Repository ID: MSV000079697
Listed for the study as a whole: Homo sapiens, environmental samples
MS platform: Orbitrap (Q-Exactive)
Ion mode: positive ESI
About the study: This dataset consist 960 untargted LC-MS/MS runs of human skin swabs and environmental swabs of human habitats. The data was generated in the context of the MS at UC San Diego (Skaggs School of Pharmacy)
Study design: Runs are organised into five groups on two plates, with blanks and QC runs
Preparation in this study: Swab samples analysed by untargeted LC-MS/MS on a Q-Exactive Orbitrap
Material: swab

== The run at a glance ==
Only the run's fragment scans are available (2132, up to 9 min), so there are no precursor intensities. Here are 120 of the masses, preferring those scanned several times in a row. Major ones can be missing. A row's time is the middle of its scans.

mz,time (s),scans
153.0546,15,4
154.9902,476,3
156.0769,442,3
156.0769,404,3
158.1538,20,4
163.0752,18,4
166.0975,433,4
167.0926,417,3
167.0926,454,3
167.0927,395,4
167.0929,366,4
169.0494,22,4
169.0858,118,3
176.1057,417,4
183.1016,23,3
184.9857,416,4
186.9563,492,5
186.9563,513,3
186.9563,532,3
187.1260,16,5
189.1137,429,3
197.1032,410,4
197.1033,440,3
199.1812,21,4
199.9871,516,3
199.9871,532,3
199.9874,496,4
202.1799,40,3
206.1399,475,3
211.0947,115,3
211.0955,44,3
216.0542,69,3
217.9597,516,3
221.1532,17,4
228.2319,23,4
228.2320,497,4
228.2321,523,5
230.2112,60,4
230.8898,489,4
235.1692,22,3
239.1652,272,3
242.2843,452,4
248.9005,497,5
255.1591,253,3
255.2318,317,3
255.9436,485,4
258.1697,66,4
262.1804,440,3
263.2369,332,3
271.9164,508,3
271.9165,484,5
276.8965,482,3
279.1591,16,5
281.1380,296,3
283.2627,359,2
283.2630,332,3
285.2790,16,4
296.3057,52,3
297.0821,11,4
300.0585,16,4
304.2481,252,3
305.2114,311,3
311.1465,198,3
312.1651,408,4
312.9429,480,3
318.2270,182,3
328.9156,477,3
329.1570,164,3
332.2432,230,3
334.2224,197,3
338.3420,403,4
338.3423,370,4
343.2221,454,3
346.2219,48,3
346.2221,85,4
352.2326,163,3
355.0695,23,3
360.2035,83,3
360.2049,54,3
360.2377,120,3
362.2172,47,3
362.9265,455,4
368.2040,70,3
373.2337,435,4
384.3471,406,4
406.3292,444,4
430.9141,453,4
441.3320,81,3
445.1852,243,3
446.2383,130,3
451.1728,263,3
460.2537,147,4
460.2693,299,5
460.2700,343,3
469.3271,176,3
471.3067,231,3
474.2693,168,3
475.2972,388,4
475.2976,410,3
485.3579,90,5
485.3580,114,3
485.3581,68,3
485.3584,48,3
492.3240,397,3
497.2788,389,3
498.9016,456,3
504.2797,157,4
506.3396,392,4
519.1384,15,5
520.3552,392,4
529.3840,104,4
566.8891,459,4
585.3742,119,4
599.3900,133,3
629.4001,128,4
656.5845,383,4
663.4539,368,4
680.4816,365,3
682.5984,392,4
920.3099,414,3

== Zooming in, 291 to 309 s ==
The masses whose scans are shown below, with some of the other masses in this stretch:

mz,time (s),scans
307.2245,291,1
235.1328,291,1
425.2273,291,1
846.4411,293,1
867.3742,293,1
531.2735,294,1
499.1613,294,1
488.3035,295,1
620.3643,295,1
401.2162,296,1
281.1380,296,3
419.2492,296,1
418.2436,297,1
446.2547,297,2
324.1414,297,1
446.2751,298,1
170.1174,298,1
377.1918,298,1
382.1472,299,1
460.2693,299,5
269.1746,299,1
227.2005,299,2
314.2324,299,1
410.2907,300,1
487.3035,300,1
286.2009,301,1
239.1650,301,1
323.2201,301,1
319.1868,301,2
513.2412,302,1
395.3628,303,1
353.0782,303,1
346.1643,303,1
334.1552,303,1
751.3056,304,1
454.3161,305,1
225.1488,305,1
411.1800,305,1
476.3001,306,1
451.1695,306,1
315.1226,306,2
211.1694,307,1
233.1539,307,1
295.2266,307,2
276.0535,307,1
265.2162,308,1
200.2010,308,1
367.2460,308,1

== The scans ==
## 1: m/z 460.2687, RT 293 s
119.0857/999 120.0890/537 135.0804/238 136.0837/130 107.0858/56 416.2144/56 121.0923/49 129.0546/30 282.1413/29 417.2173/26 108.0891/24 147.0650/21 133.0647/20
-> Best ion formula, uncertain: C26H38NO6+. This scan alone may not settle the call. Estimated probability 0.86.

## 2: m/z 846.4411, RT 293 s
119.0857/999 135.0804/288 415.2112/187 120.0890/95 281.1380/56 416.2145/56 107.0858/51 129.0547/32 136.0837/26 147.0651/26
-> Best ion formula, uncertain: C48H64NO12+. This ion alone may not settle the call. Estimated probability 0.72.

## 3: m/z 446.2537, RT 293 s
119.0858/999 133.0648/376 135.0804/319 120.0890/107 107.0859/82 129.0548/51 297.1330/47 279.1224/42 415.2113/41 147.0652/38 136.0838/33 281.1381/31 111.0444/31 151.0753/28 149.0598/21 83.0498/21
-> Fragments: 133.0648 C9H9O+, 119.0858 C9H11+. Likely formula C25H32O6 ([M+NH4]+, ion C25H36NO6+). Estimated probability 0.88.
Chance of each structure for C25H32O6 [M+NH4]+:
- 0.13 Cc1ccc(C2OC(C(O)CO)C3OC(c4ccc(C)c(C)c4)OC(C)C3O2)cc1C
- 0.09 Cc1ccc(C2OC3COC(c4ccc(C(C)C)cc4)OC3C(C(O)CO)O2)cc1C
- 0.05 Cc1ccc(C2OCC3OC(c4ccc(C(C)C)cc4)OC(C(O)CO)C3O2)cc1C
- 0.73 other

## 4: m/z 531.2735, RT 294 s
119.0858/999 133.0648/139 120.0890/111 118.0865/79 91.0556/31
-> Low-mass fragments fit 119.0858 C9H11+, 118.0865 C5H12NO2+. No confident formula. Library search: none.

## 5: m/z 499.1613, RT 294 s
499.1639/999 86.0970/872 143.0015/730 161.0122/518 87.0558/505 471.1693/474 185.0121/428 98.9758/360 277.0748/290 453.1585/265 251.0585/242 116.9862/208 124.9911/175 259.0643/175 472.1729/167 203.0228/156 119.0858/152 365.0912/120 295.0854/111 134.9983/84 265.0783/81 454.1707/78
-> Losses from the precursor: CH2O2 to 453.1585. Low-mass fragments fit 119.0858 C9H11+, 87.0558 C3H7N2O+, 86.0970 C5H12N+. Possible markers: 86.0970 (leucine or isoleucine immonium). No confident formula. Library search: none.

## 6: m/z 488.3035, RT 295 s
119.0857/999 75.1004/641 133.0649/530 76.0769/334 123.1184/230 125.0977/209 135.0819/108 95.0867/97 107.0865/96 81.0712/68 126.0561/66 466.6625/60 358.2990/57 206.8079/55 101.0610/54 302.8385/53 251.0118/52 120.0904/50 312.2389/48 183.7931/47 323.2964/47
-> Low-mass fragments fit 119.0857 C9H11+, 107.0865 C8H11+. No confident formula. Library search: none.

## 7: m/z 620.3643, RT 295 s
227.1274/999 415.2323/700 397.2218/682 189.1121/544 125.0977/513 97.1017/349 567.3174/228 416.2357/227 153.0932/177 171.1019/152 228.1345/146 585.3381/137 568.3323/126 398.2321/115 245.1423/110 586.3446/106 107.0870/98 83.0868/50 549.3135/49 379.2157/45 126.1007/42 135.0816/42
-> Best ion formula, uncertain: C30H54NO12+.

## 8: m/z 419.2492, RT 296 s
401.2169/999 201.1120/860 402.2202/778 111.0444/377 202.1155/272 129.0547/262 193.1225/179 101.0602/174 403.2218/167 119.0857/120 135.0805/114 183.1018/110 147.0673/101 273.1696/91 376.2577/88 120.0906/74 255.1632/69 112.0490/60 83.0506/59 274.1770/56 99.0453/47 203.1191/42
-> Low-mass fragments fit 119.0857 C9H11+, 111.0444 C6H7O2+, 101.0602 C5H9O2+. No confident formula. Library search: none.

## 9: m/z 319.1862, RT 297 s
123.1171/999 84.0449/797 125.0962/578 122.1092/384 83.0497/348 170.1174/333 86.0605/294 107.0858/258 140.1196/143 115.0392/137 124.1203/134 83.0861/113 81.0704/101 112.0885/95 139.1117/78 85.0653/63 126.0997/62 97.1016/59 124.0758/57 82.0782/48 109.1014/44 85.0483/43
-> Likely formula C14H23NO6 ([M+NH4]+, ion C14H27N2O6+). Estimated probability 0.90. Class: Fatty Acyls. This ion alone may not settle the call.

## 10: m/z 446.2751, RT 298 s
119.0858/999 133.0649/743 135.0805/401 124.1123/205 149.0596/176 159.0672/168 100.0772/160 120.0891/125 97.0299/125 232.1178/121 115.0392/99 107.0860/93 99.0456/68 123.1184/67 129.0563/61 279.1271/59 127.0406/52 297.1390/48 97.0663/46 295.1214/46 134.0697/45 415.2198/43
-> Best ion formula, uncertain: C22H40NO8+. This scan alone may not settle the call. Estimated probability 0.70.

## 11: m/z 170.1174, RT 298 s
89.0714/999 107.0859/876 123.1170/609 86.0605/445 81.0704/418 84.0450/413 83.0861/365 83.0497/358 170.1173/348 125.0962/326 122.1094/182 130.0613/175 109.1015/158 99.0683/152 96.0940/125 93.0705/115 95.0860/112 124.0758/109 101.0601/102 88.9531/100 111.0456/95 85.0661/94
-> Losses from the precursor: CH3NO to 125.0962, C2H6O to 124.0758, C2H5NO2 to 95.0860. Fragment formulas: 107.0859 C8H11+, 86.0605 C4H8NO+, 84.0450 C4H6NO+, 81.0704 C6H9+. Likely formula C9H15NO2 ([M+H]+, ion C9H16NO2+). Estimated probability 0.89.

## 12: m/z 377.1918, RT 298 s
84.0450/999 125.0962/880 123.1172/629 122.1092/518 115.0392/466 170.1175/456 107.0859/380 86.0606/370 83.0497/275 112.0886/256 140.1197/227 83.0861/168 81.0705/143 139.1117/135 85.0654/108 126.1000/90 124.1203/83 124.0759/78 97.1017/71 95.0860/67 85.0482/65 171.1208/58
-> Low-mass fragments fit 115.0392 C5H7O3+, 107.0859 C8H11+, 86.0606 C4H8NO+, 84.0450 C4H6NO+, 83.0497 C5H7O+. Possible markers: 84.0450 (glutamate or glutamine fragment). Tentative formulas, best first: C16H29N2O8+ 0.38. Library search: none.

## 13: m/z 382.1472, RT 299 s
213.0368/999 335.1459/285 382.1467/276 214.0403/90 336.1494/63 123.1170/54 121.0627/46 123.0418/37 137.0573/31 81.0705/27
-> Assigned product ions: 213.0368 C7H10NaO6+, 121.0627 C6H10NaO+. Best ion formula, uncertain: C16H25NNaO8+. Estimated probability 0.64.

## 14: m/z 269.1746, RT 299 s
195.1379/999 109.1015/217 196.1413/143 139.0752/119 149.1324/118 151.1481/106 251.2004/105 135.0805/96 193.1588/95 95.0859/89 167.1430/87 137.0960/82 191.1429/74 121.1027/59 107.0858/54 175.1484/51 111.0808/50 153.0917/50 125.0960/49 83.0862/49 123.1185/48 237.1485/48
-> Fragment formulas: 195.1379 C12H19O2+, 139.0752 C8H11O2+, 109.1015 C8H13+. Likely formula C15H24O4 ([M+H]+, ion C15H25O4+). Estimated probability 0.91.

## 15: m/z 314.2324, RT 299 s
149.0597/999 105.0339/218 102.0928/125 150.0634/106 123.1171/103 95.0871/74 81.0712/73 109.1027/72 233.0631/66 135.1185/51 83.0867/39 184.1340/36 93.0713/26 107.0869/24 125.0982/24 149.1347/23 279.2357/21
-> Best ion formula, uncertain: C17H32NO4+. This scan alone may not settle the call. Estimated probability 0.79.

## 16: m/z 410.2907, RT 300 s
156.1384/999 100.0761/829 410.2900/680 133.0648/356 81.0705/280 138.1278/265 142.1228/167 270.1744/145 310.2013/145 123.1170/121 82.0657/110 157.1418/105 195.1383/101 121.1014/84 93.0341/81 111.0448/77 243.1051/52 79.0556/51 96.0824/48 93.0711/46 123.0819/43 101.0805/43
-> A weak lead: FA 18:2 amide of glutamic acid, C23H39NO5, [M+H]+. This scan alone may not settle the call. Estimated probability 0.51.

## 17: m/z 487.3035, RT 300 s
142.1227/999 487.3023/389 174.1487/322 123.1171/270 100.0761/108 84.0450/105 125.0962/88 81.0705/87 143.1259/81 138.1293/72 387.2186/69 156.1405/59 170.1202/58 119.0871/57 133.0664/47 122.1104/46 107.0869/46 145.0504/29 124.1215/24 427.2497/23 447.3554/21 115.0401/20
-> Best ion formula, uncertain: C27H44NaO6+. This spectrum alone may not be enough to confirm it. Some main peaks are unassigned, so the spectrum may be mixed.

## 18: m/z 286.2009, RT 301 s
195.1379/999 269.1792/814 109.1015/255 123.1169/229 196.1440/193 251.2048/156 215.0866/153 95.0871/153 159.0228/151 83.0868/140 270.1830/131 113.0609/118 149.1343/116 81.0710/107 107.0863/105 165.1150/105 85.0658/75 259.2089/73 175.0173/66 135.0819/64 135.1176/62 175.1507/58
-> Losses from the precursor: C3H9NO2 to 195.1379. Best ion formula, uncertain: C15H28NO4+. This ion alone may not settle the call.

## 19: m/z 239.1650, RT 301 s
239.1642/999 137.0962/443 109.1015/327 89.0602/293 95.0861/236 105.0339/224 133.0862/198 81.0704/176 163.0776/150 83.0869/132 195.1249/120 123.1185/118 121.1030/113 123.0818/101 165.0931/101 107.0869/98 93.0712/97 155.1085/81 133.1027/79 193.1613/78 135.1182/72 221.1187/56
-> Fragment formulas: 137.0962 C9H13O+, 109.1015 C8H13+, 95.0861 C7H11+. Best ion formula, uncertain: C14H23O3+. Estimated probability 0.84.

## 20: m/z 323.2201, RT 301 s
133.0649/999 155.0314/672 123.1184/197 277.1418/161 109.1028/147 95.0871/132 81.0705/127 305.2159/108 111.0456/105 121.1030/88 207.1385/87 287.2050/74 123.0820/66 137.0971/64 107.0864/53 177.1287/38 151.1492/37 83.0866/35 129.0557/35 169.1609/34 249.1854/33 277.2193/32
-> Best ion formula, uncertain: C19H31O4+. This scan alone may not settle the call. Some main peaks are unassigned, so the spectrum may be mixed.

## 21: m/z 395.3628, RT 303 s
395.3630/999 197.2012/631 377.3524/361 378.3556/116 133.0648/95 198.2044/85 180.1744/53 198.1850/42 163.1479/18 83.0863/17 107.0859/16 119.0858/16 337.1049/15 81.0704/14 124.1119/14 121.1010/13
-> Fragment formulas: 377.3524 C24H45N2O+, 197.2012 C12H25N2+, 180.1744 C12H22N+, 133.0648 C9H9O+. Ion formula C24H47N2O2+; adduct and structure open. Estimated probability 0.96.

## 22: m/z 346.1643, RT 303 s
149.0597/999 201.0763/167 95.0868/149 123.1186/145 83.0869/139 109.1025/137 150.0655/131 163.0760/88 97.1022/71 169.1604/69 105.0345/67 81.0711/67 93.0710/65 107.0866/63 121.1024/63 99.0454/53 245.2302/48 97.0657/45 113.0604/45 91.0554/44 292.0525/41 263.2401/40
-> Assigned product ions: 201.0763 C9H13O5+, 163.0760 C10H11O2+, 149.0597 C9H9O2+, 105.0345 C7H5O+, 97.1022 C7H13+, 93.0710 C7H9+. Best ion formula, uncertain: C19H24NO5+. Estimated probability 0.81.

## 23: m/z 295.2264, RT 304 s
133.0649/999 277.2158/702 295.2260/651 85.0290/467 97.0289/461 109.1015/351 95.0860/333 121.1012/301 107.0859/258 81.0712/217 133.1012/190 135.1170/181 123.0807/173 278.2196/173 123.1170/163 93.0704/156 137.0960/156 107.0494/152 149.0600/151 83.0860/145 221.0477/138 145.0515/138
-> Assigned ions: 277.2158 C18H29O2+, 133.0649 C9H9O+, 85.0290 C4H5O2+. Ion formula C18H31O3+; adduct and structure open. Estimated probability 0.99.

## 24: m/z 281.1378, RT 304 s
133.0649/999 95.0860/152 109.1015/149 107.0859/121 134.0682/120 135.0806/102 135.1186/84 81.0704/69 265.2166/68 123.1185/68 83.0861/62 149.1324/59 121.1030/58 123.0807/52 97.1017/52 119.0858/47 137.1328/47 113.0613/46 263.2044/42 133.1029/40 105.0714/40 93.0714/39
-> Fragment formulas: 135.0806 C9H11O+, 133.0649 C9H9O+, 109.1015 C8H13+, 107.0859 C8H11+, 95.0860 C7H11+, 81.0704 C6H9+. Ion formula C15H21O5+; adduct and structure open. Estimated probability 0.99.

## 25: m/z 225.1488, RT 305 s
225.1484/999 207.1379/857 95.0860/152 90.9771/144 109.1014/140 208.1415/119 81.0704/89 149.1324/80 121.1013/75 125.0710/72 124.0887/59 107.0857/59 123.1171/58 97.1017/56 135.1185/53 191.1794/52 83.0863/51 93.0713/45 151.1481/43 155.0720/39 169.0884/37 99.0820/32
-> Assigned product ions: 207.1379 C13H19O2+, 95.0860 C7H11+. Likely formula C13H20O3 ([M+H]+, ion C13H21O3+). Estimated probability 0.97.

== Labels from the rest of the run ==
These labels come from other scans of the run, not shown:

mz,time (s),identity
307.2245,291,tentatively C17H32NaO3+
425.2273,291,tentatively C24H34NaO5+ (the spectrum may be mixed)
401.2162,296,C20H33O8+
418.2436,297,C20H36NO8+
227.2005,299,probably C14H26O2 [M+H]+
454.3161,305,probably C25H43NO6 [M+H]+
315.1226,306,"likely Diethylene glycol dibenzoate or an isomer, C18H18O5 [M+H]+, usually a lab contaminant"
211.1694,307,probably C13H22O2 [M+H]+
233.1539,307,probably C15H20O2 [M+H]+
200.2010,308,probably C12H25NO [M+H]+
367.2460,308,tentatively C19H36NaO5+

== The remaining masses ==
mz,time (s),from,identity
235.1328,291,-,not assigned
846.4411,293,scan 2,tentatively C48H64NO12+
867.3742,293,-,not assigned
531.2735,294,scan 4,not assigned
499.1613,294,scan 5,not assigned
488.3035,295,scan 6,not assigned
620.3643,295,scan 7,tentatively C30H54NO12+
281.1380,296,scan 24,C15H21O5+
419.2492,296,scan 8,not assigned
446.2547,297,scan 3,probably C25H32O6 [M+NH4]+
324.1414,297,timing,probably [M+Na]+ of the molecule that gives 319.1868 (C14H23NO6)
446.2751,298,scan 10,tentatively C22H40NO8+
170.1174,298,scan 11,probably C9H15NO2 [M+H]+
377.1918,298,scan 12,not assigned
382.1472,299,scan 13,tentatively C16H25NNaO8+
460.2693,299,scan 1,tentatively C26H38NO6+
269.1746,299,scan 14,probably C15H24O4 [M+H]+
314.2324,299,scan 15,tentatively C17H32NO4+
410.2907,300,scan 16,"tentatively FA 18:2 amide of glutamic acid, C23H39NO5 [M+H]+"
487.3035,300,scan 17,tentatively C27H44NaO6+ (the spectrum may be mixed)
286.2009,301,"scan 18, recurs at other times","tentatively C15H28NO4+ (perhaps background, or a peak's tail)"
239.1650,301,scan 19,tentatively C14H23O3+
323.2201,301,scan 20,tentatively C19H31O4+ (the spectrum may be mixed)
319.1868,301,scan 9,probably C14H23NO6 [M+NH4]+
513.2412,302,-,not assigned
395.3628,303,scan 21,C24H47N2O2+
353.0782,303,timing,"probably [M+K]+ of the molecule that gives 315.1226 (likely Diethylene glycol dibenzoate or an isomer), usually a lab contaminant"
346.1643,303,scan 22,tentatively C19H24NO5+
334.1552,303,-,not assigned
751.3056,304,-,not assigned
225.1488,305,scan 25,probably C13H20O3 [M+H]+
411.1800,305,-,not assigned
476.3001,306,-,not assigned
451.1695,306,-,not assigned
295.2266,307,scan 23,C18H31O3+
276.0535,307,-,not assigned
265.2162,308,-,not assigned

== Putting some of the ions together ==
- At 301 s, 2 masses probably come from one molecule, C14H23NO6: 319.1868 [M+NH4]+ and 324.1414 [M+Na]+.
- At 306 s, 2 masses probably come from one molecule, likely Diethylene glycol dibenzoate or an isomer (C18H18O5), usually a lab contaminant: 315.1226 [M+H]+ and 353.0782 [M+K]+.